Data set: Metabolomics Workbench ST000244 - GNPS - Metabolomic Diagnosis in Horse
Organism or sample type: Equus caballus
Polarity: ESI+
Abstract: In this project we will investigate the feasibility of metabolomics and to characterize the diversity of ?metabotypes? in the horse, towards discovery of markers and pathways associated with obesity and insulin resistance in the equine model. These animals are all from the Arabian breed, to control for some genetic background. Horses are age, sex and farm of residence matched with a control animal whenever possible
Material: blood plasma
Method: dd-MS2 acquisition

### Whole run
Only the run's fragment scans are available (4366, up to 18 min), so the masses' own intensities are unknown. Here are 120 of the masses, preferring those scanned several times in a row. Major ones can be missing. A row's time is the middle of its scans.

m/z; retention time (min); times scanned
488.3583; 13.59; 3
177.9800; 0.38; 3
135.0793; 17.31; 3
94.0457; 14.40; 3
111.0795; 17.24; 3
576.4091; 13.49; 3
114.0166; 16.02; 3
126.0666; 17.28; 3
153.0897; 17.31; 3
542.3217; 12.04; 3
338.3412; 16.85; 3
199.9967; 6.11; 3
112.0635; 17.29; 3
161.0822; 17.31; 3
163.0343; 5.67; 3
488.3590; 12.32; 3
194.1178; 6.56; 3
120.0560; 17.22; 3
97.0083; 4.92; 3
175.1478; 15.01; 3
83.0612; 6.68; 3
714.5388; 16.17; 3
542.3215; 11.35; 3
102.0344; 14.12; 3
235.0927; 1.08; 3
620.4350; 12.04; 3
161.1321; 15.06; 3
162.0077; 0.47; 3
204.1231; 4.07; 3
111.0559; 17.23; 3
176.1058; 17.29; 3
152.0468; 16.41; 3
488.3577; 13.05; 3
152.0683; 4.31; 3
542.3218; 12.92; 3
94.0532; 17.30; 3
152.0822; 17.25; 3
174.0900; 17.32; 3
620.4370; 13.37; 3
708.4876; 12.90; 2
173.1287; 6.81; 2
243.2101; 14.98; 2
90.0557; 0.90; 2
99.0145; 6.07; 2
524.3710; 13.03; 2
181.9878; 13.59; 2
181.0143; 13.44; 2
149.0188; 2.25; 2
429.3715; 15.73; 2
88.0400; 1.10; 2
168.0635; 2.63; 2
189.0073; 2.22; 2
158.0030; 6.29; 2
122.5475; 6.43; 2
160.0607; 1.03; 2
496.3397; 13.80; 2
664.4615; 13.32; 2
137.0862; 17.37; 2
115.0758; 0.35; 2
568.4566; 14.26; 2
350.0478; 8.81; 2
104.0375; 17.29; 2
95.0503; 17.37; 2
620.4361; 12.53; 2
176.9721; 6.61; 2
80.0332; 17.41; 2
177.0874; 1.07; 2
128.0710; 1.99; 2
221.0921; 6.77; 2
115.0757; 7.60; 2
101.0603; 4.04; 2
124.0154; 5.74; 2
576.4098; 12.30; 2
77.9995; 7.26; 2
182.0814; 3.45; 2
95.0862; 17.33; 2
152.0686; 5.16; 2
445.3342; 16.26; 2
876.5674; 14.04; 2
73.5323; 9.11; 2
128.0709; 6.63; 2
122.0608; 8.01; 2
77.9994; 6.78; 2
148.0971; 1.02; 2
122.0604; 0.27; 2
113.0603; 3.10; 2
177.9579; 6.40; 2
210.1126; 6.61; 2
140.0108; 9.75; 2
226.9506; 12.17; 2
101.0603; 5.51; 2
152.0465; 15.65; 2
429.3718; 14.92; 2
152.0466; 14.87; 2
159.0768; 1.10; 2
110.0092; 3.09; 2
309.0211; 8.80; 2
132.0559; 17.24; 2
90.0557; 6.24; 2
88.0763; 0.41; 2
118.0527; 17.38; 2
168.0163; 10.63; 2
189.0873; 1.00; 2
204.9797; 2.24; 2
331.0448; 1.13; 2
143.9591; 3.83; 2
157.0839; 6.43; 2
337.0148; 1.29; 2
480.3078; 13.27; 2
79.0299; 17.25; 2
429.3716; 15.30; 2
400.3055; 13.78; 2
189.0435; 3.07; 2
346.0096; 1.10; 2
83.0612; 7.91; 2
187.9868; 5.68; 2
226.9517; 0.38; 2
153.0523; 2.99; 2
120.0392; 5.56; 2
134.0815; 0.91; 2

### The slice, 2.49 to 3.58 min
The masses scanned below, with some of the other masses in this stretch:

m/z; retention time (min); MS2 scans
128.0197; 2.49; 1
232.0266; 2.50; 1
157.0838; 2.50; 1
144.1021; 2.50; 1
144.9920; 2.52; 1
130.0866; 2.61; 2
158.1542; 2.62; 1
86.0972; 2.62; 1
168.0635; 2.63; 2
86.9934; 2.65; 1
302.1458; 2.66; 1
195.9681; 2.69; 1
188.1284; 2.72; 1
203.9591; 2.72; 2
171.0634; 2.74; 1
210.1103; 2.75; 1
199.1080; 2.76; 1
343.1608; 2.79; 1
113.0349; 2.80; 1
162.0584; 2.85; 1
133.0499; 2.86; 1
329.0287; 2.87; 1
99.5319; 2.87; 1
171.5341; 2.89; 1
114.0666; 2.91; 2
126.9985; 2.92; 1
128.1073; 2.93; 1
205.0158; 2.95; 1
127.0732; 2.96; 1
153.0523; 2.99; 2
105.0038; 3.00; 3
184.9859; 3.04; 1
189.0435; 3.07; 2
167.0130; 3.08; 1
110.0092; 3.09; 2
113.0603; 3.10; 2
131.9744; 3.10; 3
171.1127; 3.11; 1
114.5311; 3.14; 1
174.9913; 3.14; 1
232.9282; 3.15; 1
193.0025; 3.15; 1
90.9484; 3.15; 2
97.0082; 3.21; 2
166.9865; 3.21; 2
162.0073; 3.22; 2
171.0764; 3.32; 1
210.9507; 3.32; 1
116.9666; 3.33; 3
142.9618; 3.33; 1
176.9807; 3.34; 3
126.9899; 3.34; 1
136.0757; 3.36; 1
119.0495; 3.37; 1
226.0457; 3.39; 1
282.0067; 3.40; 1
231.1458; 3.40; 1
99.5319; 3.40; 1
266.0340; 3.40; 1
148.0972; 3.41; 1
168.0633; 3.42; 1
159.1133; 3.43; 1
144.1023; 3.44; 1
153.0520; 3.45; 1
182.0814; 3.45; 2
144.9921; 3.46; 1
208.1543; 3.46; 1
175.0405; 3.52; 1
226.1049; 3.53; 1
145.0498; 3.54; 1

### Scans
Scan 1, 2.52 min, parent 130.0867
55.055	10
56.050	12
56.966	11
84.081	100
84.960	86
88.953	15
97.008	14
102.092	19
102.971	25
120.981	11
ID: Composition C6H12NO2+; not identified further. Possibly formed in the source. Some main peaks are unassigned, so the spectrum may be mixed.

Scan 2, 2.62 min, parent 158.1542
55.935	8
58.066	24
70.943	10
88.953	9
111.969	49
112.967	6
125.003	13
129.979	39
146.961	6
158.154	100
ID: Tentative composition C9H20NO+.

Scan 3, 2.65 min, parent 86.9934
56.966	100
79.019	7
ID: Reads as inorganic or metal-containing ion.

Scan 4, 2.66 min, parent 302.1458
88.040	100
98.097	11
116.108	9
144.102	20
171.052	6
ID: Small ions: 98.097 C6H12N+, 88.040 C3H6NO2+.

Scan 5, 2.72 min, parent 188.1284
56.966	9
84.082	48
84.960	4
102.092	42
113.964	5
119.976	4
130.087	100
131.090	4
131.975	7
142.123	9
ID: C9H18NO3+; most likely C9H17NO3 as [M+H]+. No structure assigned. Class: Carboxylic acids and derivatives.
Candidates for C9H17NO3 [M+H]+, with the chance of each: CCC(NC(C)CC(C)=O)C(=O)O (in silico) 0.20; CC(=O)CC(C)NC(C)(C)C(=O)O 0.12; 3-methyl-2-(3-oxobutylamino)butanoic acid, CC(=O)CCNC(C(=O)O)C(C)C 0.03; not listed 0.65
Peak formulas, by exact mass: 142.123 = C8H16NO+ (loss of CH2O2); 130.087 = C6H12NO2+ (loss of C3H6O); 102.092 = C5H12NO+ (loss of C4H6O2); 84.082 = C5H10N+

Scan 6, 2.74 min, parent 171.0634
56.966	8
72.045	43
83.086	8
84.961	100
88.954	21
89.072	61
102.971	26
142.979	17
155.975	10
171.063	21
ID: Tentative composition C6H12NaO4+. The call may need more than this one scan. Some main peaks are unassigned, so the spectrum may be mixed.

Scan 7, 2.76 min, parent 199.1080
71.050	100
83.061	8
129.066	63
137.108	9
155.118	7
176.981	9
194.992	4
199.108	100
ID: C9H15N2O3+; most likely C9H14N2O3 as [M+H]+. No structure assigned.
Peak formulas, by exact mass: 199.108 = C9H15N2O3+ (precursor); 155.118 = C8H15N2O+ (loss of CO2); 137.108 = C8H13N2+ (loss of CH2O3); 129.066 = C5H9N2O2+ (loss of C4H6O); 83.061 = C4H7N2+; 71.050 = C4H7O+

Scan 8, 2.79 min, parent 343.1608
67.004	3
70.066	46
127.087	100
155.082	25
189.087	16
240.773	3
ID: C14H23N4O6+; most likely C14H22N4O6 as [M+H]+. No structure assigned. Class: Carboxylic acids and derivatives.
Candidates for C14H22N4O6 [M+H]+, with the chance of each: NCC(=O)N1CCCC1C(=O)N1CC(O)CC1C(=O)NCC(=O)O (in silico) 0.20; not listed 0.80
Peak formulas, by exact mass: 189.087 = C7H13N2O4+; 155.082 = C7H11N2O2+; 127.087 = C6H11N2O+; 70.066 = C4H8N+

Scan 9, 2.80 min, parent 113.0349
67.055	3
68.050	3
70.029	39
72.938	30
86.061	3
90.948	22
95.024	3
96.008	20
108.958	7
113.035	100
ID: Likely Uracil, O=c1cc[nH]c(=O)[nH]1 (C4H4N2O2, [M+H]+).

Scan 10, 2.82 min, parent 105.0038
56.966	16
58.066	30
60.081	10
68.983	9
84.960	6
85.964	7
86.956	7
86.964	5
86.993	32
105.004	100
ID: Precursor loses H2O to 86.993, 2 H2O to 68.983.

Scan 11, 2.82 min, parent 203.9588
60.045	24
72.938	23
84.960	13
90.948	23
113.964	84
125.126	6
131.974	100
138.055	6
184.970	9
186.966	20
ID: Reads as inorganic or metal-containing ion.

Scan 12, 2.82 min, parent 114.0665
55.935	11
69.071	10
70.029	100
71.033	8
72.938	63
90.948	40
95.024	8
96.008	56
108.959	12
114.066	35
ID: Tentative composition C4H8N3O+. The call may need more than this one scan.

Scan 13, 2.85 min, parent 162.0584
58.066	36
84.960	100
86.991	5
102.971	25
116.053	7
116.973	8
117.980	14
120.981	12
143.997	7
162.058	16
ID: Tentative composition C6H12NO2S+. The call may need more than this one scan. Some main peaks are unassigned, so the spectrum may be mixed.

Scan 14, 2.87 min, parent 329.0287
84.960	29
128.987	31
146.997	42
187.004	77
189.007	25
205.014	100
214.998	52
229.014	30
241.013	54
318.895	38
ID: Probably not a sample metabolite as such: calcium adduct ion, CaC10H13N2O8+.

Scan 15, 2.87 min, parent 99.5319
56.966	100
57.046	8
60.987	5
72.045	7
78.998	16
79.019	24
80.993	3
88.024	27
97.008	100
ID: No annotation.

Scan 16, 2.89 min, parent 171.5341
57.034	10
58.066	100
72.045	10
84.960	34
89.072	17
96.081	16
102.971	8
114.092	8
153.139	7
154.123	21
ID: Unknown.

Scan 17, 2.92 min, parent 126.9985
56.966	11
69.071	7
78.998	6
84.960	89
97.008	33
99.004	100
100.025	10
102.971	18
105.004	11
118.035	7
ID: Precursor loses CO to 99.004.

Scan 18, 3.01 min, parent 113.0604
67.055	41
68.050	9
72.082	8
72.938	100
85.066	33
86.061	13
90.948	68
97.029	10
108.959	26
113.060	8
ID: C6H9O2+; most likely C6H8O2 as [M+H]+. No structure assigned. Some main peaks are unassigned, so the spectrum may be mixed.

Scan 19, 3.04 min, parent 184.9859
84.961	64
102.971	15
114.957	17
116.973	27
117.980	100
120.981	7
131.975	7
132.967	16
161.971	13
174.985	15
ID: Reads as inorganic or metal-containing ion.

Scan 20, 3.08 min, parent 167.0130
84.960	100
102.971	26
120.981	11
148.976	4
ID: Reads as inorganic or metal-containing ion.

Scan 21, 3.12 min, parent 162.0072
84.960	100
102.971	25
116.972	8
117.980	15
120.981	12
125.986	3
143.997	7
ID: Reads as inorganic or metal-containing ion.

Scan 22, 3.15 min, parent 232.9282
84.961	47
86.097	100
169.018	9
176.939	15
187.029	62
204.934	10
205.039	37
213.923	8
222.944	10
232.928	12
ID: Precursor loses CO to 204.934.

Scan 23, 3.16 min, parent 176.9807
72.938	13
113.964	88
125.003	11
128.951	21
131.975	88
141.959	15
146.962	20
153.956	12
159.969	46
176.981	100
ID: Reads as inorganic or metal-containing ion.

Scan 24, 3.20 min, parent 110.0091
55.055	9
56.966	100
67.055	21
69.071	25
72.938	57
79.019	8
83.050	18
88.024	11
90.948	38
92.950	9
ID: Not annotated.

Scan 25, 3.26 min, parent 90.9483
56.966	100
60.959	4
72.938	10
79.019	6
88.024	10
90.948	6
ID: Precursor loses H2O to 72.938.

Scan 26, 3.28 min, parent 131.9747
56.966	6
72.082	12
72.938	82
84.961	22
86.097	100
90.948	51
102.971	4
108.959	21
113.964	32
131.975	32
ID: Reads as inorganic or metal-containing ion.

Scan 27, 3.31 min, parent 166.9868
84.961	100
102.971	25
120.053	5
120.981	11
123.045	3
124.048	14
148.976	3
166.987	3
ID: Reads as inorganic or metal-containing ion.

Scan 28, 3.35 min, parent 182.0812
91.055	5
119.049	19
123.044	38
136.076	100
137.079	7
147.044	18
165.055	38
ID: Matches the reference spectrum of Tyrosine. Formula C9H11NO3, ion [M+H]+, structure NC(Cc1ccc(O)cc1)C(=O)O. (Organic acids and derivatives / Carboxylic acids and derivatives).
Peak formulas, by exact mass: 165.055 = C9H9O3+ (loss of NH3); 147.044 = C9H7O2+ (loss of H2O + NH3); 136.076 = C8H10NO+ (loss of CH2O2); 123.044 = C7H7O2+ (loss of C2H5NO); 119.049 = C8H7O+ (loss of CH5NO2); 91.055 = C7H7+ (loss of C2H5NO3)

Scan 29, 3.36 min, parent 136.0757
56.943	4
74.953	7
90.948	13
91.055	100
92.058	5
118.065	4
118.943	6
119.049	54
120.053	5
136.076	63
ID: Composition C8H10NO+; not identified further. Possibly formed in the source.
Peak formulas, by exact mass: 136.076 = C8H10NO+ (precursor); 119.049 = C8H7O+ (loss of NH3); 118.065 = C8H8N+ (loss of H2O); 91.055 = C7H7+ (loss of CH3NO)

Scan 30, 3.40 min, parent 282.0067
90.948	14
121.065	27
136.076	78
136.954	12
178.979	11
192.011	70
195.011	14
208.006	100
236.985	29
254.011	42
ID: Probably not a sample metabolite as such: iron adduct ion, FeC10H12NO5+.

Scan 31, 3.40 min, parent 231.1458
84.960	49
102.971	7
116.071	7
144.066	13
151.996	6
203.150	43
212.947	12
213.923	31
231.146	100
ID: Precursor loses CO to 203.150. Small ions: 144.066 C6H10NO3+, 116.071 C5H10NO2+.

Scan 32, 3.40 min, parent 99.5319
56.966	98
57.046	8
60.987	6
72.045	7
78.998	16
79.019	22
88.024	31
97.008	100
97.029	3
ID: Unassigned.

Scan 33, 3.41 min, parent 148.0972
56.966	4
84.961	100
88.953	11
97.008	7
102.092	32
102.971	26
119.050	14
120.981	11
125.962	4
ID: Tentative composition C6H14NO3+. Some main peaks are unassigned, so the spectrum may be mixed.

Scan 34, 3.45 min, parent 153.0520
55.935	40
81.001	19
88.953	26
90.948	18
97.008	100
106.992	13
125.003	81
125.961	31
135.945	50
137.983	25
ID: Tentative composition C6H10NaO3+. Another ion of the same compound would help confirm this. Some main peaks are unassigned, so the spectrum may be mixed.

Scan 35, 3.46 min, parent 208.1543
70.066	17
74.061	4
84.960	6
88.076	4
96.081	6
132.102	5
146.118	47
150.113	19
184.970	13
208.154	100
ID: Composition C9H22NO4+; not identified further.
Candidates for C9H22NO4 [M]+, with the chance of each: tris(2-hydroxyethyl)-(2-hydroxypropyl)azanium, CC(O)C[N+](CCO)(CCO)CCO 0.19; not listed 0.81
Peak formulas, by exact mass: 208.154 = C9H22NO4+ (precursor); 150.113 = C6H16NO3+ (loss of C3H6O); 146.118 = C7H16NO2+ (loss of C2H6O2); 132.102 = C6H14NO2+ (loss of C3H8O2); 96.081 = C6H10N+; 88.076 = C4H10NO+; 74.061 = C3H8NO+; 70.066 = C4H8N+

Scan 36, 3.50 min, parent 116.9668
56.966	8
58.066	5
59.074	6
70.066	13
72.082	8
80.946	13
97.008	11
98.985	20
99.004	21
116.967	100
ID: Precursor loses 2 H2O to 80.946.

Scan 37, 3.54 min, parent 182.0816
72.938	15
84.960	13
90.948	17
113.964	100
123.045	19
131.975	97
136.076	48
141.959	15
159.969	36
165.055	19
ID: Composition C9H12NO3+; not identified further. Some main peaks are unassigned, so the spectrum may be mixed.

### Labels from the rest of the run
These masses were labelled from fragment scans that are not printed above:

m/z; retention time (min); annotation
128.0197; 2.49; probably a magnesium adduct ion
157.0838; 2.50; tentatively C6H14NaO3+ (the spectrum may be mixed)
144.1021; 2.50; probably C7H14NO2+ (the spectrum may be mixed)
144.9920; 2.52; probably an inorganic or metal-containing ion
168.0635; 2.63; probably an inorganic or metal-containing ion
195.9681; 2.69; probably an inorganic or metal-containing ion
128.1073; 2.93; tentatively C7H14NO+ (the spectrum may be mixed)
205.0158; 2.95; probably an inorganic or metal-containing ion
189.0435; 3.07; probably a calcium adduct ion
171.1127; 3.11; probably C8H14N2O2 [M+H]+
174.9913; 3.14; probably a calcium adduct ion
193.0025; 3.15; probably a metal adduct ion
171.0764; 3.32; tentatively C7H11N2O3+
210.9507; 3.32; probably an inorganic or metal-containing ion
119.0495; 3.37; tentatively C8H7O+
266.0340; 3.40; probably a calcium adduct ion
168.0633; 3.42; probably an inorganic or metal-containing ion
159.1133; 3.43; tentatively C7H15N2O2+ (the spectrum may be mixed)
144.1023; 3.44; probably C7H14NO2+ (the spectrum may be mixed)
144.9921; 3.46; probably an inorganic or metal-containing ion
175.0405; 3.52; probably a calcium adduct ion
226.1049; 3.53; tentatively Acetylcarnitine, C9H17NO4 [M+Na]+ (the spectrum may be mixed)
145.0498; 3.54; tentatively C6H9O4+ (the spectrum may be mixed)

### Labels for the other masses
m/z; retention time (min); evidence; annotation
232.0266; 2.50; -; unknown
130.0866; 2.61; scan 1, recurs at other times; probably C6H12NO2+ (the spectrum may be mixed) (perhaps background, or a peak's tail)
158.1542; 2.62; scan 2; tentatively C9H20NO+
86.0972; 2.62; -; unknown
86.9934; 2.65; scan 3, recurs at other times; probably an inorganic or metal-containing ion (perhaps background, or a peak's tail)
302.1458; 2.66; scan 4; unknown
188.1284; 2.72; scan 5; probably C9H17NO3 [M+H]+
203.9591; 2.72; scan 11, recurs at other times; probably an inorganic or metal-containing ion (perhaps background, or a peak's tail)
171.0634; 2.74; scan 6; tentatively C6H12NaO4+ (the spectrum may be mixed)
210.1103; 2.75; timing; probably [M+Na]+ of the molecule that gives 188.1284 (C9H17NO3)
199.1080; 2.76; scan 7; probably C9H14N2O3 [M+H]+
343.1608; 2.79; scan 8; probably C14H22N4O6 [M+H]+
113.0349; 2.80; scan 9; likely Uracil, C4H4N2O2 [M+H]+
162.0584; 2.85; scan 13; tentatively C6H12NO2S+ (the spectrum may be mixed)
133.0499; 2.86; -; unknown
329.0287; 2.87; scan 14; probably a calcium adduct ion
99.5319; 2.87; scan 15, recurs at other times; unknown (perhaps background, or a peak's tail)
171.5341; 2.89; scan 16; unknown
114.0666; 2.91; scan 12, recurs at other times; tentatively C4H8N3O+ (perhaps background, or a peak's tail)
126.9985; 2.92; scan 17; unknown
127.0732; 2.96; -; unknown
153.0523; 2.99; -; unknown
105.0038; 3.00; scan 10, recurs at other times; unknown (perhaps background, or a peak's tail)
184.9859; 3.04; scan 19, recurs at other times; probably an inorganic or metal-containing ion (perhaps background, or a peak's tail)
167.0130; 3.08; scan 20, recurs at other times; probably an inorganic or metal-containing ion (perhaps background, or a peak's tail)
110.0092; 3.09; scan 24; unknown
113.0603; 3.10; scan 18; probably C6H8O2 [M+H]+ (the spectrum may be mixed)
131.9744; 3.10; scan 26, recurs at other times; probably an inorganic or metal-containing ion (perhaps background, or a peak's tail)
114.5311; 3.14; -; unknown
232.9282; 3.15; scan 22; unknown
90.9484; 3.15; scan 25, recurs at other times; unknown (perhaps background, or a peak's tail)
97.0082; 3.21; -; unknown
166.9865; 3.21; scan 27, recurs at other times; probably an inorganic or metal-containing ion (perhaps background, or a peak's tail)
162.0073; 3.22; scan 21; probably an inorganic or metal-containing ion
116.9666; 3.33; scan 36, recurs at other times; unknown (perhaps background, or a peak's tail)
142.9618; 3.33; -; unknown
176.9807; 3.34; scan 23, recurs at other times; probably an inorganic or metal-containing ion (perhaps background, or a peak's tail)
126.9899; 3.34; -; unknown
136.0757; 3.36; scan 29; C8H10NO+
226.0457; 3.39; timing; probably [M+2Na-H]+ of the molecule that gives 182.0814 (putatively Tyrosine)
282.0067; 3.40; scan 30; probably an iron adduct ion
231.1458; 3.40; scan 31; unknown
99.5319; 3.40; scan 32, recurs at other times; unknown (perhaps background, or a peak's tail)
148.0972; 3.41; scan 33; tentatively C6H14NO3+ (the spectrum may be mixed)
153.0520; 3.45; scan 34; tentatively C6H10NaO3+ (the spectrum may be mixed)
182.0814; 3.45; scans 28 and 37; putatively Tyrosine, C9H11NO3 [M+H]+
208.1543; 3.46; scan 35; C9H22NO4+

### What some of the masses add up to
- At 2.72 min, 2 masses probably come from one molecule, C9H17NO3: 188.1284 [M+H]+ and 210.1103 [M+Na]+.
- At 3.45 min, 2 masses probably come from one molecule, putatively Tyrosine (C9H11NO3): 182.0814 [M+H]+ and 226.0457 [M+2Na-H]+.